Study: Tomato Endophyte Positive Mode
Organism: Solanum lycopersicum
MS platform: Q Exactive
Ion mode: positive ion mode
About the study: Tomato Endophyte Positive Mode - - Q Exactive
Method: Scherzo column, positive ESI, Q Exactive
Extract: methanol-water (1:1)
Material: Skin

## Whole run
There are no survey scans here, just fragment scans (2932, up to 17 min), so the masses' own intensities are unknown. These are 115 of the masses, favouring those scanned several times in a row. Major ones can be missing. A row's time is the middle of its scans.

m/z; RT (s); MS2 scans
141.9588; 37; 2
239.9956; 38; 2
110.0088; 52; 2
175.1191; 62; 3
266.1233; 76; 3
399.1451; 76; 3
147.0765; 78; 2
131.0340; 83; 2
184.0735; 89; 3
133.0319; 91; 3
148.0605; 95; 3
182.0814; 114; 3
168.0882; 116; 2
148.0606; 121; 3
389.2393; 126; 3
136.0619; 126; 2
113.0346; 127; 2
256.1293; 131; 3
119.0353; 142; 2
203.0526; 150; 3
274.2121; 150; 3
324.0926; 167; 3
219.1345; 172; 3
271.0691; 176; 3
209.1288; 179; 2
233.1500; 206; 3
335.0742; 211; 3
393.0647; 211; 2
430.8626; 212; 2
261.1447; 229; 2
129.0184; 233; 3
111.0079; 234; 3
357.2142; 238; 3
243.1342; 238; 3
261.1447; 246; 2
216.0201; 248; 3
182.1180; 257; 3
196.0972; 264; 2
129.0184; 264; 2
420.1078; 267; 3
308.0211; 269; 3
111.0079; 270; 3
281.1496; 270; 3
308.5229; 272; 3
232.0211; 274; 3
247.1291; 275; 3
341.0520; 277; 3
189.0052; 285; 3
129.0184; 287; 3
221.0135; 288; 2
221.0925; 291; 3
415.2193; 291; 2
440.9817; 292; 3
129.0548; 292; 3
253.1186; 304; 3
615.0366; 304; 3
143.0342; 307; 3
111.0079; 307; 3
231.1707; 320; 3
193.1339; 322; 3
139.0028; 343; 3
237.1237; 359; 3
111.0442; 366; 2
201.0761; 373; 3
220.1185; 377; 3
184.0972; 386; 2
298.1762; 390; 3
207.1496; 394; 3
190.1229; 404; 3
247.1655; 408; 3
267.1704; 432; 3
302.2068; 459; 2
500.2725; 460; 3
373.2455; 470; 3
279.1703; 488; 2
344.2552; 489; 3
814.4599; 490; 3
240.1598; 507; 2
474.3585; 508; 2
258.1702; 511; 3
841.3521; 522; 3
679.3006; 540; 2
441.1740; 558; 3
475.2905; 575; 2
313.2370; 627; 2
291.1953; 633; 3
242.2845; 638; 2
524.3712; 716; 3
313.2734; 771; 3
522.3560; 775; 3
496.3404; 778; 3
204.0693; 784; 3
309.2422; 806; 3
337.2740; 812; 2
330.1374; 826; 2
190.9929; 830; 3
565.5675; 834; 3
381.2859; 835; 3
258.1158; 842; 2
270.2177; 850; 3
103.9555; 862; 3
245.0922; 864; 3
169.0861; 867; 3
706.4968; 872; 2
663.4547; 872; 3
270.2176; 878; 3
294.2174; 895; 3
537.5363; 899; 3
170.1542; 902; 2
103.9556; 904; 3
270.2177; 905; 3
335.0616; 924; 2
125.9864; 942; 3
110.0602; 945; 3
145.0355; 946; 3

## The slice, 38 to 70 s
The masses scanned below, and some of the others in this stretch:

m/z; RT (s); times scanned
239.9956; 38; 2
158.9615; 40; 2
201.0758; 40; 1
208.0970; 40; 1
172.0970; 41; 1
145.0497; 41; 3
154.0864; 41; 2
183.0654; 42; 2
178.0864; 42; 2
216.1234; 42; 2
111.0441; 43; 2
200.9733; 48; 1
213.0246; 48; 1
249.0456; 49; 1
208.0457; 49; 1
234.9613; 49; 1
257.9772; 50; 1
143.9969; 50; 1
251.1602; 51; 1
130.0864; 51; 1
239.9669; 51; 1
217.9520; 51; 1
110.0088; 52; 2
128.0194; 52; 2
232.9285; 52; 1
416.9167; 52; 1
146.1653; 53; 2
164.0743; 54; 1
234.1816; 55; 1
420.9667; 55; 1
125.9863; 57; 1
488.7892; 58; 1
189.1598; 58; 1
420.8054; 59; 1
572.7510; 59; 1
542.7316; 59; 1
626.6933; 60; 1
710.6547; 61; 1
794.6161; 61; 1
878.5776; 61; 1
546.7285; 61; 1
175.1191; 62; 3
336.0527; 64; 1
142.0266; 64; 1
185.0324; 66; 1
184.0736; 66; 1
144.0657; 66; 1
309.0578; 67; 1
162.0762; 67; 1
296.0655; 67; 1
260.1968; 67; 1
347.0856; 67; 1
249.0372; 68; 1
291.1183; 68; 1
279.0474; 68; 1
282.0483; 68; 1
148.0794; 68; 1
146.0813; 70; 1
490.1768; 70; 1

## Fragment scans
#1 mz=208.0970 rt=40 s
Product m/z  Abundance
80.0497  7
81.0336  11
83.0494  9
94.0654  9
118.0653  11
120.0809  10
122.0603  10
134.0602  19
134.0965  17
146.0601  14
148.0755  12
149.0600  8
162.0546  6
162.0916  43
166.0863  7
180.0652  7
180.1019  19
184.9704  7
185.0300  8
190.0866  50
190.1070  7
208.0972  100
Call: The ion is C11H14NO3+.
Peak formulas, by exact mass: m/z 208.0972 C11H14NO3+ (precursor); m/z 190.0866 C11H12NO2+; m/z 180.1019 C10H14NO2+; m/z 180.0652 C9H10NO3+; m/z 166.0863 C9H12NO2+; m/z 162.0916 C10H12NO+; m/z 162.0546 C9H8NO2+; m/z 149.0600 C9H9O2+; m/z 148.0755 C9H10NO+; m/z 146.0601 C9H8NO+; m/z 134.0965 C9H12N+; m/z 134.0602 C8H8NO+; m/z 122.0603 C7H8NO+; m/z 120.0809 C8H10N+; m/z 118.0653 C8H8N+; m/z 94.0654 C6H8N+; m/z 83.0494 C5H7O+; m/z 81.0336 C5H5O+; m/z 80.0497 C5H6N+

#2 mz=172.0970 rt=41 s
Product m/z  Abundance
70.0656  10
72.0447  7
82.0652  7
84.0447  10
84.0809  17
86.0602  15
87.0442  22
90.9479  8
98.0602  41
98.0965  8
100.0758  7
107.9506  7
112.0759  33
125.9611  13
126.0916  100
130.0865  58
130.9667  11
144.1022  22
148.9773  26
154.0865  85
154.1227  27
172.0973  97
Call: Likely formula C8H13NO3 ([M+H]+, ion C8H14NO3+).
Peak formulas, by exact mass: m/z 172.0973 C8H14NO3+ (precursor); m/z 154.0865 C8H12NO2+; m/z 144.1022 C7H14NO2+; m/z 130.0865 C6H12NO2+; m/z 126.0916 C7H12NO+; m/z 112.0759 C6H10NO+; m/z 100.0758 C5H10NO+; m/z 98.0965 C6H12N+; m/z 98.0602 C5H8NO+; m/z 87.0442 C4H7O2+; m/z 86.0602 C4H8NO+; m/z 84.0809 C5H10N+; m/z 84.0447 C4H6NO+; m/z 82.0652 C5H8N+; m/z 72.0447 C3H6NO+; m/z 70.0656 C4H8N+

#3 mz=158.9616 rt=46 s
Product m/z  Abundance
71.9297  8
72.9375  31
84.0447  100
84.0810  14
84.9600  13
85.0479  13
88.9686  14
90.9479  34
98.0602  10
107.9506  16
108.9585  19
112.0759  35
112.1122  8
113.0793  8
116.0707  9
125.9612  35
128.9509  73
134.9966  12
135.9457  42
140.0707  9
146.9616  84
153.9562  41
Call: Likely salt cluster ion.

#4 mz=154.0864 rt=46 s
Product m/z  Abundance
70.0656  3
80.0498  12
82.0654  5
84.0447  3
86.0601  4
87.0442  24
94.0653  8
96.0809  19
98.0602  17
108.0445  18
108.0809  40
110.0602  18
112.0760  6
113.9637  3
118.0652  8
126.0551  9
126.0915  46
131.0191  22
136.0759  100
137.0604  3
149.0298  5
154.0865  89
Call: The ion is C8H12NO2+.
Peak formulas, by exact mass: m/z 154.0865 C8H12NO2+ (precursor); m/z 136.0759 C8H10NO+; m/z 126.0915 C7H12NO+; m/z 126.0551 C6H8NO2+; m/z 118.0652 C8H8N+; m/z 112.0760 C6H10NO+; m/z 110.0602 C6H8NO+; m/z 108.0809 C7H10N+; m/z 108.0445 C6H6NO+; m/z 98.0602 C5H8NO+; m/z 96.0809 C6H10N+; m/z 94.0653 C6H8N+; m/z 87.0442 C4H7O2+; m/z 86.0601 C4H8NO+; m/z 82.0654 C5H8N+; m/z 80.0498 C5H6N+

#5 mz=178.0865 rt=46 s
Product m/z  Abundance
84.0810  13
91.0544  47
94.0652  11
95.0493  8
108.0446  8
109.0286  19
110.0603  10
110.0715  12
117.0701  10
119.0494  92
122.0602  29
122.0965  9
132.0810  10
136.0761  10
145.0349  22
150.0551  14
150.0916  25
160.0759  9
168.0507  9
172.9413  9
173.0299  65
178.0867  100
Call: The ion is C10H12NO2+.
Candidates for C10H13NO3 [M+H-H2O]+, with the chance of each: N-Acetyldopamine, CC(=O)NCCc1ccc(O)c(O)c1 (0.29); something else (0.71)
Peak formulas, by exact mass: m/z 178.0867 C10H12NO2+ (precursor); m/z 160.0759 C10H10NO+; m/z 150.0916 C9H12NO+; m/z 150.0551 C8H8NO2+; m/z 136.0761 C8H10NO+; m/z 132.0810 C9H10N+; m/z 122.0965 C8H12N+; m/z 122.0602 C7H8NO+; m/z 119.0494 C8H7O+; m/z 117.0701 C9H9+; m/z 110.0603 C6H8NO+; m/z 109.0286 C6H5O2+; m/z 108.0446 C6H6NO+; m/z 95.0493 C6H7O+; m/z 94.0652 C6H8N+; m/z 91.0544 C7H7+

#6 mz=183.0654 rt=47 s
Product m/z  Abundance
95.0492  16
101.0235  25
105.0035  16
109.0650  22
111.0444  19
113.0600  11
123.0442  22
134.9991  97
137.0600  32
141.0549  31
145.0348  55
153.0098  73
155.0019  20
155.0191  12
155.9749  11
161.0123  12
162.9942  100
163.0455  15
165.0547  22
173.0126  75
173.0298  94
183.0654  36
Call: Ion formula probably C9H11O4+. Some main peaks are unassigned, so the spectrum may be mixed.

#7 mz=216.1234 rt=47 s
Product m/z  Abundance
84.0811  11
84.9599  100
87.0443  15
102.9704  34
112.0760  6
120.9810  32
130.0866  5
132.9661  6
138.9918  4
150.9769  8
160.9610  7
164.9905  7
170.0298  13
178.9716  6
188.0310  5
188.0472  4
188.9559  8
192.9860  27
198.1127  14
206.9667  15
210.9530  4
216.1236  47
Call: The ion is C10H18NO4+. This scan alone may not settle the call. Some main peaks are unassigned, so the spectrum may be mixed.

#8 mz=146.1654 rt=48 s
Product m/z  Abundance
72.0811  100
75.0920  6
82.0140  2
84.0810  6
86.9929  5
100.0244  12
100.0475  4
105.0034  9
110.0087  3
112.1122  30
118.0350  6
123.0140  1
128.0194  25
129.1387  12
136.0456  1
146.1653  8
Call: Best structure, with high confidence: spermidine, NCCCCNCCCN (C7H19N3, [M+H]+).
Candidates for C7H19N3 [M+H]+, with the chance of each: spermidine, NCCCCNCCCN (0.92); something else (0.08)
Peak formulas, by exact mass: m/z 146.1653 C7H20N3+ (precursor); m/z 129.1387 C7H17N2+; m/z 75.0920 C3H11N2+; m/z 72.0811 C4H10N+

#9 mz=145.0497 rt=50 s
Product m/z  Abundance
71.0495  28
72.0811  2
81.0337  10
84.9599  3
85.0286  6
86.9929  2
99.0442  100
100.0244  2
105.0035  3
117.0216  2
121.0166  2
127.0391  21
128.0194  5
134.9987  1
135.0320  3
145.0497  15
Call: The ion is C6H9O4+.
Peak formulas, by exact mass: m/z 145.0497 C6H9O4+ (precursor); m/z 127.0391 C6H7O3+; m/z 99.0442 C5H7O2+; m/z 85.0286 C4H5O2+; m/z 81.0337 C5H5O+; m/z 71.0495 C4H7O+

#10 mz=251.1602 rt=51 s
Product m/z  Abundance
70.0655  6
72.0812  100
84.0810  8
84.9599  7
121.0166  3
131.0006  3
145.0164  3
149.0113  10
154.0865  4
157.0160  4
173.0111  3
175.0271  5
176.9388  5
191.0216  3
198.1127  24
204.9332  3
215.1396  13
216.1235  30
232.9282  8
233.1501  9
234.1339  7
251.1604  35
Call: Likely formula C10H22N2O5 ([M+H]+, ion C10H23N2O5+).
Candidates for C10H22N2O5 [M+H]+, with the chance of each: NCCCCNCC(=O)C(O)C(O)C(O)CO (in silico) (0.05); NCCCCNC1C(O)OC(CO)C(O)C1O (in silico) (0.04); NCCCCNCC1(O)OC(CO)C(O)C1O (in silico) (0.04); NCCCCNC(C=O)C(O)C(O)C(O)CO (in silico) (0.03); something else (0.84)
Peak formulas, by exact mass: m/z 251.1604 C10H23N2O5+ (precursor); m/z 234.1339 C10H20NO5+; m/z 233.1501 C10H21N2O4+; m/z 216.1235 C10H18NO4+; m/z 215.1396 C10H19N2O3+; m/z 198.1127 C10H16NO3+; m/z 84.0810 C5H10N+; m/z 72.0812 C4H10N+; m/z 70.0655 C4H8N+

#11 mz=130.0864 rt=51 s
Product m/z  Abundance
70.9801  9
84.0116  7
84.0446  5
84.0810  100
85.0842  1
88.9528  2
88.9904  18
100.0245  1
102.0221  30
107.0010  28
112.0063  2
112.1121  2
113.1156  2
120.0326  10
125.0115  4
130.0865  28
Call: Likely formula C6H11NO2 ([M+H]+, ion C6H12NO2+).
Candidates for C6H11NO2 [M+H]+, with the chance of each: Pipecolic acid, O=C(O)C1CCCCN1 (0.12); cycloleucine, NC1(C(=O)O)CCCC1 (0.05); 2-iminohexanoic acid, CCCCC(=N)C(=O)O (0.03); something else (0.80)
Peak formulas, by exact mass: m/z 130.0865 C6H12NO2+ (precursor); m/z 84.0810 C5H10N+; m/z 84.0446 C4H6NO+

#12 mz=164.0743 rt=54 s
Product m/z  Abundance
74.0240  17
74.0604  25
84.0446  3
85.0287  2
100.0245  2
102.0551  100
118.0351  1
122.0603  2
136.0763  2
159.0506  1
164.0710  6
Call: The ion is C6H14NO2S+.
Peak formulas, by exact mass: m/z 102.0551 C4H8NO2+; m/z 74.0604 C3H8NO+; m/z 74.0240 C2H4NO2+

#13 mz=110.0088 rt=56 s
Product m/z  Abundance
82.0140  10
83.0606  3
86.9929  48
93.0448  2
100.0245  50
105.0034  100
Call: Reads as magnesium adduct ion (MgC3H4NO2+).

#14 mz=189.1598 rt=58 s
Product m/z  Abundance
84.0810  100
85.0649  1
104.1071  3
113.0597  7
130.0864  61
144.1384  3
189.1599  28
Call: The ion is C9H21N2O2+.
Peak formulas, by exact mass: m/z 189.1599 C9H21N2O2+ (precursor); m/z 130.0864 C6H12NO2+; m/z 84.0810 C5H10N+

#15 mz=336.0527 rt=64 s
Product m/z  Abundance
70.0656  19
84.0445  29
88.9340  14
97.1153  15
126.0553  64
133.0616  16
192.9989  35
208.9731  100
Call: Small ions: 126.0553 C6H8NO2+, 84.0445 C4H6NO+, 70.0656 C4H8N+. Possible markers: 84.0445 (glutamate or glutamine fragment), 70.0656 (proline immonium).

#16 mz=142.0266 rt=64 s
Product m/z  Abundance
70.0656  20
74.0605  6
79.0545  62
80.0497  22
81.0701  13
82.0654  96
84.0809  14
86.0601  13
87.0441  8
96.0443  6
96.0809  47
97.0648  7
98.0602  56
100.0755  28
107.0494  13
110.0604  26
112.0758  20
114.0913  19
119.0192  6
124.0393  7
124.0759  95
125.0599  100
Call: Ion formula probably C4H9KNO2+. Another ion of the same compound would help confirm this.

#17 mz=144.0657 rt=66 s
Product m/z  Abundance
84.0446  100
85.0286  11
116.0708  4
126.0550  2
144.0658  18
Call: Likely formula C6H9NO3 ([M+H]+, ion C6H10NO3+).
Candidates for C6H9NO3 [M+H]+, with the chance of each: Methyl L-pyroglutamate, COC(=O)C1CCC(O)=N1 (0.47); methyl 2-methyl-4,5-dihydro-1,3-oxazole-4-carboxylate, COC(=O)C1COC(C)=N1 (0.04); 3-acetyl-4-hydroxypyrrolidin-2-one, CC(=O)C1C(=O)NCC1O (0.03); something else (0.46)
Peak formulas, by exact mass: m/z 144.0658 C6H10NO3+ (precursor); m/z 85.0286 C4H5O2+; m/z 84.0446 C4H6NO+

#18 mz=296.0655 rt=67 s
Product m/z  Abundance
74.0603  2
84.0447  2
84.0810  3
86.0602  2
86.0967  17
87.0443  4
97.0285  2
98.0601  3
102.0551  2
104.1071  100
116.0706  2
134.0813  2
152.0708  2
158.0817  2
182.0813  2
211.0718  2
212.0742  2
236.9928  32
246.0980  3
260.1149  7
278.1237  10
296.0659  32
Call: Best structure, with high confidence: Glycero-3-phosphocholine, C[N+](C)(C)CCOP(=O)([O-])OCC(O)CO (C8H20NO6P, [M+K]+).
Candidates for C8H20NO6P [M+K]+, with the chance of each: Glycero-3-phosphocholine, C[N+](C)(C)CCOP(=O)([O-])OCC(O)CO (0.92); something else (0.08)
Peak formulas, by exact mass: m/z 296.0659 C8H20KNO6P+ (precursor); m/z 236.9928 C5H11KO6P+; m/z 104.1071 C5H14NO+ choline; m/z 87.0443 C4H7O2+; m/z 86.0967 C5H12N+

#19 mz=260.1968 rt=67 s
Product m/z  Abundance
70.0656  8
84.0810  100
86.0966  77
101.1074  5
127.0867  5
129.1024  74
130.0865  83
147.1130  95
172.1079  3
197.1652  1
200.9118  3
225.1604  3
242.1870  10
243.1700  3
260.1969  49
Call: Likely formula C12H25N3O3 ([M+H]+, ion C12H26N3O3+). Class: Carboxylic acids and derivatives.
Candidates for C12H25N3O3 [M+H]+, with the chance of each: isoleucyl-lysine, CCC(C)C(N)C(=O)NC(CCCCN)C(=O)O (0.20); leucyllysine, CC(C)CC(N)C(=O)NC(CCCCN)C(=O)O (0.12); something else (0.68)
Peak formulas, by exact mass: m/z 260.1969 C12H26N3O3+ (precursor); m/z 242.1870 C12H24N3O2+; m/z 147.1130 C6H15N2O2+; m/z 130.0865 C6H12NO2+; m/z 129.1024 C6H13N2O+; m/z 127.0867 C6H11N2O+; m/z 101.1074 C5H13N2+; m/z 86.0966 C5H12N+; m/z 84.0810 C5H10N+; m/z 70.0656 C4H8N+

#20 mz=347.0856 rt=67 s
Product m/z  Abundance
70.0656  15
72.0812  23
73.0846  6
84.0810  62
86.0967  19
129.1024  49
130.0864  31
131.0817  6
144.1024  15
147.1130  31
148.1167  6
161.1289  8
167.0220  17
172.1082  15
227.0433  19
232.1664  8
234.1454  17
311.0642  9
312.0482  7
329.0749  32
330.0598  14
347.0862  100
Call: Tentatively NC(=O)CCC(NCC(=O)C(O)C(O)C(O)CO)C(=O)O or a related isomer (C11H20N2O8, [M+K]+). Another ion of the same compound would help confirm this.
Peak formulas, by exact mass: m/z 347.0862 C11H20KN2O8+ (precursor); m/z 330.0598 C11H17KNO8+; m/z 329.0749 C11H18KN2O7+; m/z 312.0482 C11H15KNO7+; m/z 311.0642 C11H16KN2O6+; m/z 227.0433 C7H12KN2O4+; m/z 167.0220 C5H8KN2O2+; m/z 161.1289 C7H17N2O2+; m/z 147.1130 C6H15N2O2+; m/z 144.1024 C7H14NO2+; m/z 131.0817 C5H11N2O2+; m/z 130.0864 C6H12NO2+; m/z 129.1024 C6H13N2O+; m/z 86.0967 C5H12N+; m/z 84.0810 C5H10N+; m/z 72.0812 C4H10N+; m/z 70.0656 C4H8N+

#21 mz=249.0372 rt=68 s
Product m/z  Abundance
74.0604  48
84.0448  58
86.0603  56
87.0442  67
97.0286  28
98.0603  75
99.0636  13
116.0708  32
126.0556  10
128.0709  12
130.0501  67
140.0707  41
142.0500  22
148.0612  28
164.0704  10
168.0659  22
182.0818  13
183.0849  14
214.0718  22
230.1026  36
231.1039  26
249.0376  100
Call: Small ions: 142.0500 C6H8NO3+, 130.0501 C5H8NO3+, 116.0708 C5H10NO2+, 98.0603 C5H8NO+, 97.0286 C5H5O2+, 87.0442 C4H7O2+, 86.0603 C4H8NO+, 84.0448 C4H6NO+, 74.0604 C3H8NO+. Possible markers: 84.0448 (glutamate or glutamine fragment).

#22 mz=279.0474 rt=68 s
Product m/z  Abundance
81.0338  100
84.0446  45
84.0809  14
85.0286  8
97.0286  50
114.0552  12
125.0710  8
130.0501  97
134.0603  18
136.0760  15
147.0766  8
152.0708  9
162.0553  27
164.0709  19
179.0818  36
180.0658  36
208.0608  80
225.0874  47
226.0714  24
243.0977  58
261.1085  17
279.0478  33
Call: Small ions: 147.0766 C5H11N2O3+, 130.0501 C5H8NO3+, 125.0710 C6H9N2O+, 114.0552 C5H8NO2+, 97.0286 C5H5O2+, 85.0286 C4H5O2+, 84.0446 C4H6NO+, 81.0338 C5H5O+. Possible markers: 84.0446 (glutamate or glutamine fragment).

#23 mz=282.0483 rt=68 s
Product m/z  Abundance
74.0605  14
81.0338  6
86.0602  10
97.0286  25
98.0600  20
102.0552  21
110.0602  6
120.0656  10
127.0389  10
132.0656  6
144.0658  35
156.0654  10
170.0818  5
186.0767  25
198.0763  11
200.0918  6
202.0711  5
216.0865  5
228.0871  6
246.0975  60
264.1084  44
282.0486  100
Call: Small ions: 144.0658 C6H10NO3+, 132.0656 C5H10NO3+, 120.0656 C4H10NO3+, 102.0552 C4H8NO2+, 98.0600 C5H8NO+, 97.0286 C5H5O2+, 86.0602 C4H8NO+, 81.0338 C5H5O+, 74.0605 C3H8NO+.

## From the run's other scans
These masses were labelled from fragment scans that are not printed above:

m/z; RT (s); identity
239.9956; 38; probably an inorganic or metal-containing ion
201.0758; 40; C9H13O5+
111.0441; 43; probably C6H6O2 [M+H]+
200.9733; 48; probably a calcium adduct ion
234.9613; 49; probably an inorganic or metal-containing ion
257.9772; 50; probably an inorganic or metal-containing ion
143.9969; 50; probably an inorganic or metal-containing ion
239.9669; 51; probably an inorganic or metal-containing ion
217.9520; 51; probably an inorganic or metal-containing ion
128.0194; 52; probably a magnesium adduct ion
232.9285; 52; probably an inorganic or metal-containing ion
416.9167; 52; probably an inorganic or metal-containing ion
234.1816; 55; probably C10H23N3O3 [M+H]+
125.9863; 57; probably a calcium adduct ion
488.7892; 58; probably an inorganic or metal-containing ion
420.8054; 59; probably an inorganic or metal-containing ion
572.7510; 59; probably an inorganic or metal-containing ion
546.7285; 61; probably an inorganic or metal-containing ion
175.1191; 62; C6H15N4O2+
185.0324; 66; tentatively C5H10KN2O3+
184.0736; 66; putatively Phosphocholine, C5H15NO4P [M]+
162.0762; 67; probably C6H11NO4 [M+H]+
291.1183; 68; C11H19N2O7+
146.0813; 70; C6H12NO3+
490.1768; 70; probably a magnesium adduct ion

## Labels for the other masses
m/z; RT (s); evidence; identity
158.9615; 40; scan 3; probably a salt cluster ion
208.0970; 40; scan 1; C11H14NO3+
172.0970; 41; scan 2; probably C8H13NO3 [M+H]+
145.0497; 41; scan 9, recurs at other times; C6H9O4+ (perhaps background, or a peak's tail)
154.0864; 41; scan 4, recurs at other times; C8H12NO2+ (perhaps background, or a peak's tail)
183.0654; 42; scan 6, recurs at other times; tentatively C9H11O4+ (the spectrum may be mixed) (perhaps background, or a peak's tail)
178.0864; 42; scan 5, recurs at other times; C10H12NO2+ (perhaps background, or a peak's tail)
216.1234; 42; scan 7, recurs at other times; probably C10H18NO4+ (the spectrum may be mixed) (perhaps background, or a peak's tail)
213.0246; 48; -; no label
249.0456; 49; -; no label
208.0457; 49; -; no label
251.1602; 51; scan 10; probably C10H22N2O5 [M+H]+
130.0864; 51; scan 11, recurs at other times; probably C6H11NO2 [M+H]+ (perhaps background, or a peak's tail)
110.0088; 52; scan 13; probably a magnesium adduct ion
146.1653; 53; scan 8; spermidine, C7H19N3 [M+H]+
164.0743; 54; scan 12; C6H14NO2S+
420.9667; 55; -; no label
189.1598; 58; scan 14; C9H21N2O2+
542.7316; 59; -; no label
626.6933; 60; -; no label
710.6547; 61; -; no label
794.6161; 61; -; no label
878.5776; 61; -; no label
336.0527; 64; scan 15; no label
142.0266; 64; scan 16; tentatively C4H9KNO2+
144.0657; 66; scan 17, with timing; probably [M+H-H2O]+ of the molecule that gives 162.0762 (C6H11NO4)
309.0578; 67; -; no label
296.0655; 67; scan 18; Glycero-3-phosphocholine, C8H20NO6P [M+K]+
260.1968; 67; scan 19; probably C12H25N3O3 [M+H]+
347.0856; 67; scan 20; tentatively NC(=O)CCC(NCC(=O)C(O)C(O)C(O)CO)C(=O)O or an isomer, C11H20N2O8 [M+K]+
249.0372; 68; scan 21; no label
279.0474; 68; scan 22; no label
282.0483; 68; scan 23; no label
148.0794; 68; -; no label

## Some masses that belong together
- At 67 s, 2 masses probably come from one molecule, C6H11NO4: 162.0762 [M+H]+ and 144.0657 [M+H-H2O]+.